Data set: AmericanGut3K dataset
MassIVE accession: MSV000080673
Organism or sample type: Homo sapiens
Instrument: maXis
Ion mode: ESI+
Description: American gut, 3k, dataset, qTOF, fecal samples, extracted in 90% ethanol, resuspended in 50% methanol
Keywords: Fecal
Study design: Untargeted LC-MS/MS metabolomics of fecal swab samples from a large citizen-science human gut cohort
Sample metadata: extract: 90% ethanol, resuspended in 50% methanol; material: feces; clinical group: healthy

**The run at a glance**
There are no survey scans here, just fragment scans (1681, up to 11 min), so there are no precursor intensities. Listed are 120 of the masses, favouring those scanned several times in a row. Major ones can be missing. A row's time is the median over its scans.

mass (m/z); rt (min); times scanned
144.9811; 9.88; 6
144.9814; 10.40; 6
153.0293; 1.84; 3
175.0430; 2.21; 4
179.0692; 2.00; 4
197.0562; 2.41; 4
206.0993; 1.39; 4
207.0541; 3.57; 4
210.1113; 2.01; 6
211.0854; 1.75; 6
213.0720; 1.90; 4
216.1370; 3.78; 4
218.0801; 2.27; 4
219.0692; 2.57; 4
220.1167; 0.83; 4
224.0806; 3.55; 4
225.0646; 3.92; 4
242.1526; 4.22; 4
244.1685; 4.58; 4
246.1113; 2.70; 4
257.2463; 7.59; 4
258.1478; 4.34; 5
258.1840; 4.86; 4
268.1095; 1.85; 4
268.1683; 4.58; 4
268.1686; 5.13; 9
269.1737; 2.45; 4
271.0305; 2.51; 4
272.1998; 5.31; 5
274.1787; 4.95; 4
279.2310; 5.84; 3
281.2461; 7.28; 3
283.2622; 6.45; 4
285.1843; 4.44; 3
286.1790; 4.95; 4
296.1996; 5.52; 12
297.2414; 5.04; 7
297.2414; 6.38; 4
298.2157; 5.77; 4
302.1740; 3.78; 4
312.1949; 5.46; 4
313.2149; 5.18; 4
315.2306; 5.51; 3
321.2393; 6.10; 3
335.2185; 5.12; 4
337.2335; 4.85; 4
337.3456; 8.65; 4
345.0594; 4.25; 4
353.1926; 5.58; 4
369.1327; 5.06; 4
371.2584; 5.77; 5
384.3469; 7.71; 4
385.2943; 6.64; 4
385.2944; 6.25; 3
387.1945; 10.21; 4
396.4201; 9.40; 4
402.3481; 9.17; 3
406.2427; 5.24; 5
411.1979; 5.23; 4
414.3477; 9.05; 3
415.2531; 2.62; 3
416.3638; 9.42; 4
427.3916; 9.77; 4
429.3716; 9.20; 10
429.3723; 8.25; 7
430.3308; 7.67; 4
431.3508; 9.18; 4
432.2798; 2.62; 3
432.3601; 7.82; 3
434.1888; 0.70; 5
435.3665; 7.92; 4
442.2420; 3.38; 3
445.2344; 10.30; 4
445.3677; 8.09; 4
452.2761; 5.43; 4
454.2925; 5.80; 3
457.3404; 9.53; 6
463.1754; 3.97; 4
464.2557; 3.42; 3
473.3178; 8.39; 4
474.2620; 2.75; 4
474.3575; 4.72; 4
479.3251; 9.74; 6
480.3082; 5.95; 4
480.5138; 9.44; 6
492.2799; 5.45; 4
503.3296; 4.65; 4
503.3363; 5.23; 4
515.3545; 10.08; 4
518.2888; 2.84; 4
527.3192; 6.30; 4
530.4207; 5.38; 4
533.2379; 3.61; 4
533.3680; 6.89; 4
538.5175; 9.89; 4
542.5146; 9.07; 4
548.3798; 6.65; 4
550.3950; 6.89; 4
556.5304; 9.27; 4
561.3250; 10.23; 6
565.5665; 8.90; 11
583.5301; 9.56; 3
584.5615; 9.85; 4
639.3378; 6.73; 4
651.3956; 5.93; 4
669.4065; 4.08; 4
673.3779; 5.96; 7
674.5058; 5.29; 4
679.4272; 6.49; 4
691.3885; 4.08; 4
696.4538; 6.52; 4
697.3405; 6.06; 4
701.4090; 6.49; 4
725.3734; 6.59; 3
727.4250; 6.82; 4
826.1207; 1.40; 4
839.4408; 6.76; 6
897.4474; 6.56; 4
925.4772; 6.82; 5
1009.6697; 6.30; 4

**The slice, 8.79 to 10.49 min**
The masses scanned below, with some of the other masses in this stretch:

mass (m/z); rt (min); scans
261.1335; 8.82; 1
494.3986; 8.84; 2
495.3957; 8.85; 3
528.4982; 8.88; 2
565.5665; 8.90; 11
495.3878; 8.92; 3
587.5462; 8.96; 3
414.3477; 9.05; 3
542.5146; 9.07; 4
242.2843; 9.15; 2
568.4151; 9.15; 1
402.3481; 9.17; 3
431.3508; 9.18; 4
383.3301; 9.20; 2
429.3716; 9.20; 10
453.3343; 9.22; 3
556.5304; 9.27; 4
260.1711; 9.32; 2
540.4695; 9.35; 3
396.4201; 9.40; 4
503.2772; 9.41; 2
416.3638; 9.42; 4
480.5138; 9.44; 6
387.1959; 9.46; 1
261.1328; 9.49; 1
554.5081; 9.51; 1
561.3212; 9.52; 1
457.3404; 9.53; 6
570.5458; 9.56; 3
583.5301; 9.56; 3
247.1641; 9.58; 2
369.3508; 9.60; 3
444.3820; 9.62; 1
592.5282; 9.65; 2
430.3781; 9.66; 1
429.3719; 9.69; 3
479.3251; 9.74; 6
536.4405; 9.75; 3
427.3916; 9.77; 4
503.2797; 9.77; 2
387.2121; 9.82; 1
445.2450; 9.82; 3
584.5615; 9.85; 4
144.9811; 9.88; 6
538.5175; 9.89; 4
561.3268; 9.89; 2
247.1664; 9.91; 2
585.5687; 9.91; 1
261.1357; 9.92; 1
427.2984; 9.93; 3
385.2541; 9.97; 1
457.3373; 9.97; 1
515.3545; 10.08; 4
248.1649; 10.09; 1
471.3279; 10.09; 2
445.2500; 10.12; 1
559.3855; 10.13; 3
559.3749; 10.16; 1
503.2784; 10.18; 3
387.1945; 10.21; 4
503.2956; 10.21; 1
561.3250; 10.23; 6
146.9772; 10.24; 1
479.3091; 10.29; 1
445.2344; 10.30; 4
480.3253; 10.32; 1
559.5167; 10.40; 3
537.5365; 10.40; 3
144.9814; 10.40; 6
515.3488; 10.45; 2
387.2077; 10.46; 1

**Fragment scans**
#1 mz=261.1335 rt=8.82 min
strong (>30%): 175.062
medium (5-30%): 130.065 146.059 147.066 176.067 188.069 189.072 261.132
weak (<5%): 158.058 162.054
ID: Formula candidates: C13H17N4O2+, score 0.77. If right, neutral C13H16N4O2, [M+H]+. If C13H17N4O2+: peaks explained: 188.069 C11H10NO2+, 162.054 C9H8NO2+, 158.058 C10H8NO+, 147.066 C7H7N4+, 146.059 C9H8NO+, 130.065 C9H8N+.

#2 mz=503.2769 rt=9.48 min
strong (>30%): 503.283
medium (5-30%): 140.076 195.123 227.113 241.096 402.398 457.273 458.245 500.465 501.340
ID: No annotation.

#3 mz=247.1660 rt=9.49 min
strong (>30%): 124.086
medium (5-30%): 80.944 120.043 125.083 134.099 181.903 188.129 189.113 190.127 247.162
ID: Ion formula C12H19N6+; adduct and structure open. A better scan would help confirm this. Confidence 0.96.
Peaks:
247.162 precursor
189.113 C10H13N4+ (loss of C2H6N2)
124.086 C6H10N3+ (loss of C6H9N3)

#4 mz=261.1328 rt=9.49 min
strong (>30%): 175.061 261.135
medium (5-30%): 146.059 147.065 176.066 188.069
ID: Formula candidates: C13H17N4O2+, score 0.09.

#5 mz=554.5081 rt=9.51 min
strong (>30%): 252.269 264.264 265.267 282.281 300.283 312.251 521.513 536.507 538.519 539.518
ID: Not annotated.

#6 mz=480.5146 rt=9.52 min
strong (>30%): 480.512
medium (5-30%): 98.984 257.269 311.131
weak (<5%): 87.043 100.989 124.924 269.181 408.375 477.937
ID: Ion formula probably C32H66NO+. A better scan would help confirm this.

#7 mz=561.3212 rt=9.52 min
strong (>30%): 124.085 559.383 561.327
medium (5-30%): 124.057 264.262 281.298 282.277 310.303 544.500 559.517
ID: Unknown.

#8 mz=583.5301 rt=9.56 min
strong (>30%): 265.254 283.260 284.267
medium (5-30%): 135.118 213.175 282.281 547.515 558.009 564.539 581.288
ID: Ion formula C36H71O5+; adduct and structure open. A better scan would help confirm this. Some main peaks are unassigned, so the spectrum may be mixed.

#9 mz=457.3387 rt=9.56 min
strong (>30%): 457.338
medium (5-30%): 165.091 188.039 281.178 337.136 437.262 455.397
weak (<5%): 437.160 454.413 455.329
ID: Ion formula probably C28H45N2O3+. A better scan would help confirm this.

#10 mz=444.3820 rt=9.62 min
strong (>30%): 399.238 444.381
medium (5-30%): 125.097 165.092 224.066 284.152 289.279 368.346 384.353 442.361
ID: Ion formula probably C29H50NO2+. A better scan would help confirm this.

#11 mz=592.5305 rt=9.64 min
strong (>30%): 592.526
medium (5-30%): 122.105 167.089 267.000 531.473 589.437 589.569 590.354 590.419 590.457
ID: Ion formula probably C37H70NO4+. A better scan would help confirm this.

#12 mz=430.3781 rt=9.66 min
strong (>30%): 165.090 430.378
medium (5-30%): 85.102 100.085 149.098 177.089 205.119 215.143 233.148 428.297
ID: Unknown.

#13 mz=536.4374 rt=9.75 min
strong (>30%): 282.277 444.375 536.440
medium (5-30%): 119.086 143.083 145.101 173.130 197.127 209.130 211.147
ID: Fragments with one fitting formula: 145.101 C11H13+.

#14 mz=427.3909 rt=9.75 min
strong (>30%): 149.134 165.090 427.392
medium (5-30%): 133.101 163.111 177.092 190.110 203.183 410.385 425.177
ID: Ion formula probably C30H51O+.

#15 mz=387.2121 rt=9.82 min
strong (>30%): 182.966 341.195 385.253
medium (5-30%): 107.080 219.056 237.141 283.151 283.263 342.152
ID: Neutral losses: C2H7N to 342.152. Fragments with one fitting formula: 107.080 C3H11N2O2+.

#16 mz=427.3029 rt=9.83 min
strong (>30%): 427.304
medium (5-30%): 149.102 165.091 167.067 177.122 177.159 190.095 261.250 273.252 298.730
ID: Ion formula probably C25H39N4O2+. A better scan would help confirm this.

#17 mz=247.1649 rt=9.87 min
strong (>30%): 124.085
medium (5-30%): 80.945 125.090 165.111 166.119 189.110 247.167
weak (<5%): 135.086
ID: Ion formula C12H19N6+; adduct and structure open. A better scan would help confirm this. Some main peaks are unassigned, so the spectrum may be mixed.

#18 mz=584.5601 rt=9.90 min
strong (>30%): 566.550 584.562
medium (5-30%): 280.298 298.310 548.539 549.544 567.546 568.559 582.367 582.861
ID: Formula candidates: C36H74NO4+, score 0.93. If right, neutral C36H73NO4, [M+H]+. If C36H74NO4+: assigned product ions: 566.550 C36H72NO3+, 548.539 C36H70NO2+, 298.310 C19H40NO+, 280.298 C19H38N+. Neutral losses: H2O to 566.550, 2 H2O to 548.539.

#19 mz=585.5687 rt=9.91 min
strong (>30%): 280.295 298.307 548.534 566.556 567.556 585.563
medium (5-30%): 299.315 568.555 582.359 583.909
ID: Neutral losses: H2O to 567.556.

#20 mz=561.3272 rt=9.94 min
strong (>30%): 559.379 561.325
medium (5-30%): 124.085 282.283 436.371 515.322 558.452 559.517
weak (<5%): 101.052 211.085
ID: Neutral losses: CH2O2 to 515.322. Fragments with one fitting formula: 124.085 C6H10N3+.

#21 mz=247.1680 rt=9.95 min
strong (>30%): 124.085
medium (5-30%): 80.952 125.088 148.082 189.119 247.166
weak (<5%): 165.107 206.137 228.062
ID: Ion formula C16H23O2+; adduct and structure open. A better scan would help confirm this. Some main peaks are unassigned, so the spectrum may be mixed.

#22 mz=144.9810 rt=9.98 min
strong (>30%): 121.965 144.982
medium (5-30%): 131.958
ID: Reads as inorganic or metal-containing ion. Confidence 0.80.

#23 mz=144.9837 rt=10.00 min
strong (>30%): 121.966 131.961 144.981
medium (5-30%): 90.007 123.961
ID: Reads as inorganic or metal-containing ion. A better scan would help confirm this. Confidence 0.63.

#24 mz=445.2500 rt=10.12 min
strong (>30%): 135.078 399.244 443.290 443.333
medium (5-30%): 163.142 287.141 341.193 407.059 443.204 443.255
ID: Neutral losses: CH2O2 to 399.244. Fragments with one fitting formula: 163.142 C7H19N2O2+.

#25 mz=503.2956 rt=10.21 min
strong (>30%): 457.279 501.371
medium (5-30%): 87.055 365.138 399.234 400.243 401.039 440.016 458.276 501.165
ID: Ion formula probably C27H44NaO7+. A better scan would help confirm this.

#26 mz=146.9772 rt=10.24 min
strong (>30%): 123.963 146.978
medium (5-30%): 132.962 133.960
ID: Reads as inorganic or metal-containing ion. Confidence 0.80.

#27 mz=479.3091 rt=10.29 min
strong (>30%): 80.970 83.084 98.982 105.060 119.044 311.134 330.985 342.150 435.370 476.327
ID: Ion formula probably C24H48O7P+. A better scan would help confirm this.

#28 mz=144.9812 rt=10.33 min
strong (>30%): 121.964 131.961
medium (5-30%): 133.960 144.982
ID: Ion formula probably C2H7ClO3P+. A better scan would help confirm this. Some main peaks are unassigned, so the spectrum may be mixed.

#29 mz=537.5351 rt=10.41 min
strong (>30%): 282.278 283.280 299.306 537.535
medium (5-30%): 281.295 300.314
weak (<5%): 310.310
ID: C34H69N2O2+; most likely C34H68N2O2 as [M+H]+. No structure assigned. A better scan would help confirm this. Confidence 0.91.
Possible structures for C34H68N2O2 [M+H]+ (probability):
N-[2-(hexadecanoylamino)ethyl]hexadecanamide, CCCCCCCCCCCCCCCC(=O)NCCNC(=O)CCCCCCCCCCCCCCC (0.45)
none of these (0.55)
Peaks:
537.535 precursor
310.310 C20H40NO+
282.278 C18H36NO+

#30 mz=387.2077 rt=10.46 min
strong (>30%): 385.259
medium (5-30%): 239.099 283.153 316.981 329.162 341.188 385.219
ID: Ion formula probably C22H31N2O2S+. A better scan would help confirm this.

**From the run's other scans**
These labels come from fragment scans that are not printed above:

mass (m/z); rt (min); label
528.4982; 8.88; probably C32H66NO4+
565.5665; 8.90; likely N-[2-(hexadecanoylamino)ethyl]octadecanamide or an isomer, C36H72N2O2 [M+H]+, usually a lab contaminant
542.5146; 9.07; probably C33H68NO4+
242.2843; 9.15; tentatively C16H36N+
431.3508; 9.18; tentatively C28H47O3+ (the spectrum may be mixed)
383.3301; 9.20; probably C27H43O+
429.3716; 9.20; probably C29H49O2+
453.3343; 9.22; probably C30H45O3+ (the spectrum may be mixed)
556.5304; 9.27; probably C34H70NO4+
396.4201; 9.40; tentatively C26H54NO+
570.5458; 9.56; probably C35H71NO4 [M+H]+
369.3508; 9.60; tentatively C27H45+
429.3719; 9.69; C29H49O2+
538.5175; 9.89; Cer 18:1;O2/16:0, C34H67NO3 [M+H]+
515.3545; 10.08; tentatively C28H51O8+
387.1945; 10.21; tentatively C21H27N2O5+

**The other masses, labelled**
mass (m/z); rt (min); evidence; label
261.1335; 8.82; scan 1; unknown
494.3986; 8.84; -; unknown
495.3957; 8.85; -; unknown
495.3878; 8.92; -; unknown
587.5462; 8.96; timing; probably [M+Na]+ of the molecule that gives 565.5665 (likely N-[2-(hexadecanoylamino)ethyl]octadecanamide or an isomer), usually a lab contaminant
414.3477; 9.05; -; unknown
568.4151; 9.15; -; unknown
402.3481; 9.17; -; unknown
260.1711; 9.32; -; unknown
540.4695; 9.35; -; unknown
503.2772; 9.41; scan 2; unknown
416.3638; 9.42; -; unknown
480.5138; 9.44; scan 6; tentatively C32H66NO+
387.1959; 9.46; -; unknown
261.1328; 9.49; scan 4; unknown
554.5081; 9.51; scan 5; unknown
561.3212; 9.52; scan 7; unknown
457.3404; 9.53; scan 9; tentatively C28H45N2O3+
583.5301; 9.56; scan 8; probably C36H71O5+ (the spectrum may be mixed)
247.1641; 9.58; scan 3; probably C12H19N6+
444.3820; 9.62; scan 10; tentatively C29H50NO2+
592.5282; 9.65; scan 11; tentatively C37H70NO4+
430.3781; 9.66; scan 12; unknown
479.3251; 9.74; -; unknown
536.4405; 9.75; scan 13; unknown
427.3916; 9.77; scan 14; tentatively C30H51O+
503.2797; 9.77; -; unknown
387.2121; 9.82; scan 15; unknown
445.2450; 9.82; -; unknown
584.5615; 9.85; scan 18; unknown
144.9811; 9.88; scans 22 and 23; probably an inorganic or metal-containing ion
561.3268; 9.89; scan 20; unknown
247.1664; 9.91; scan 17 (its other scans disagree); probably C12H19N6+ (the spectrum may be mixed)
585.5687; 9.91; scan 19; unknown
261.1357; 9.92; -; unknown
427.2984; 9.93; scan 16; tentatively C25H39N4O2+
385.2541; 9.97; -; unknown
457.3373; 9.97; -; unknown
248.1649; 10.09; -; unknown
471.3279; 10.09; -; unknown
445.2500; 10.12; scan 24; unknown
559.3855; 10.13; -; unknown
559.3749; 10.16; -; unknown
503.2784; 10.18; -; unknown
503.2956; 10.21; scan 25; tentatively C27H44NaO7+
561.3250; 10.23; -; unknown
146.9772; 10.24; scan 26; probably an inorganic or metal-containing ion
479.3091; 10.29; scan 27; tentatively C24H48O7P+
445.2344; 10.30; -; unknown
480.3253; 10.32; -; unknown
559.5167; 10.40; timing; probably [M+Na]+ of the molecule that gives 537.5365 (C34H68N2O2)
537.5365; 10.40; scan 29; probably C34H68N2O2 [M+H]+
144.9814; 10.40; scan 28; tentatively C2H7ClO3P+ (the spectrum may be mixed)
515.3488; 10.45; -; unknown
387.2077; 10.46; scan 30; tentatively C22H31N2O2S+

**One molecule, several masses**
- At 8.90 min, 2 masses probably come from one molecule, likely N-[2-(hexadecanoylamino)ethyl]octadecanamide or an isomer (C36H72N2O2), usually a lab contaminant: 565.5665 [M+H]+ and 587.5462 [M+Na]+.
- At 10.40 min, 2 masses probably come from one molecule, C34H68N2O2: 537.5365 [M+H]+ and 559.5167 [M+Na]+.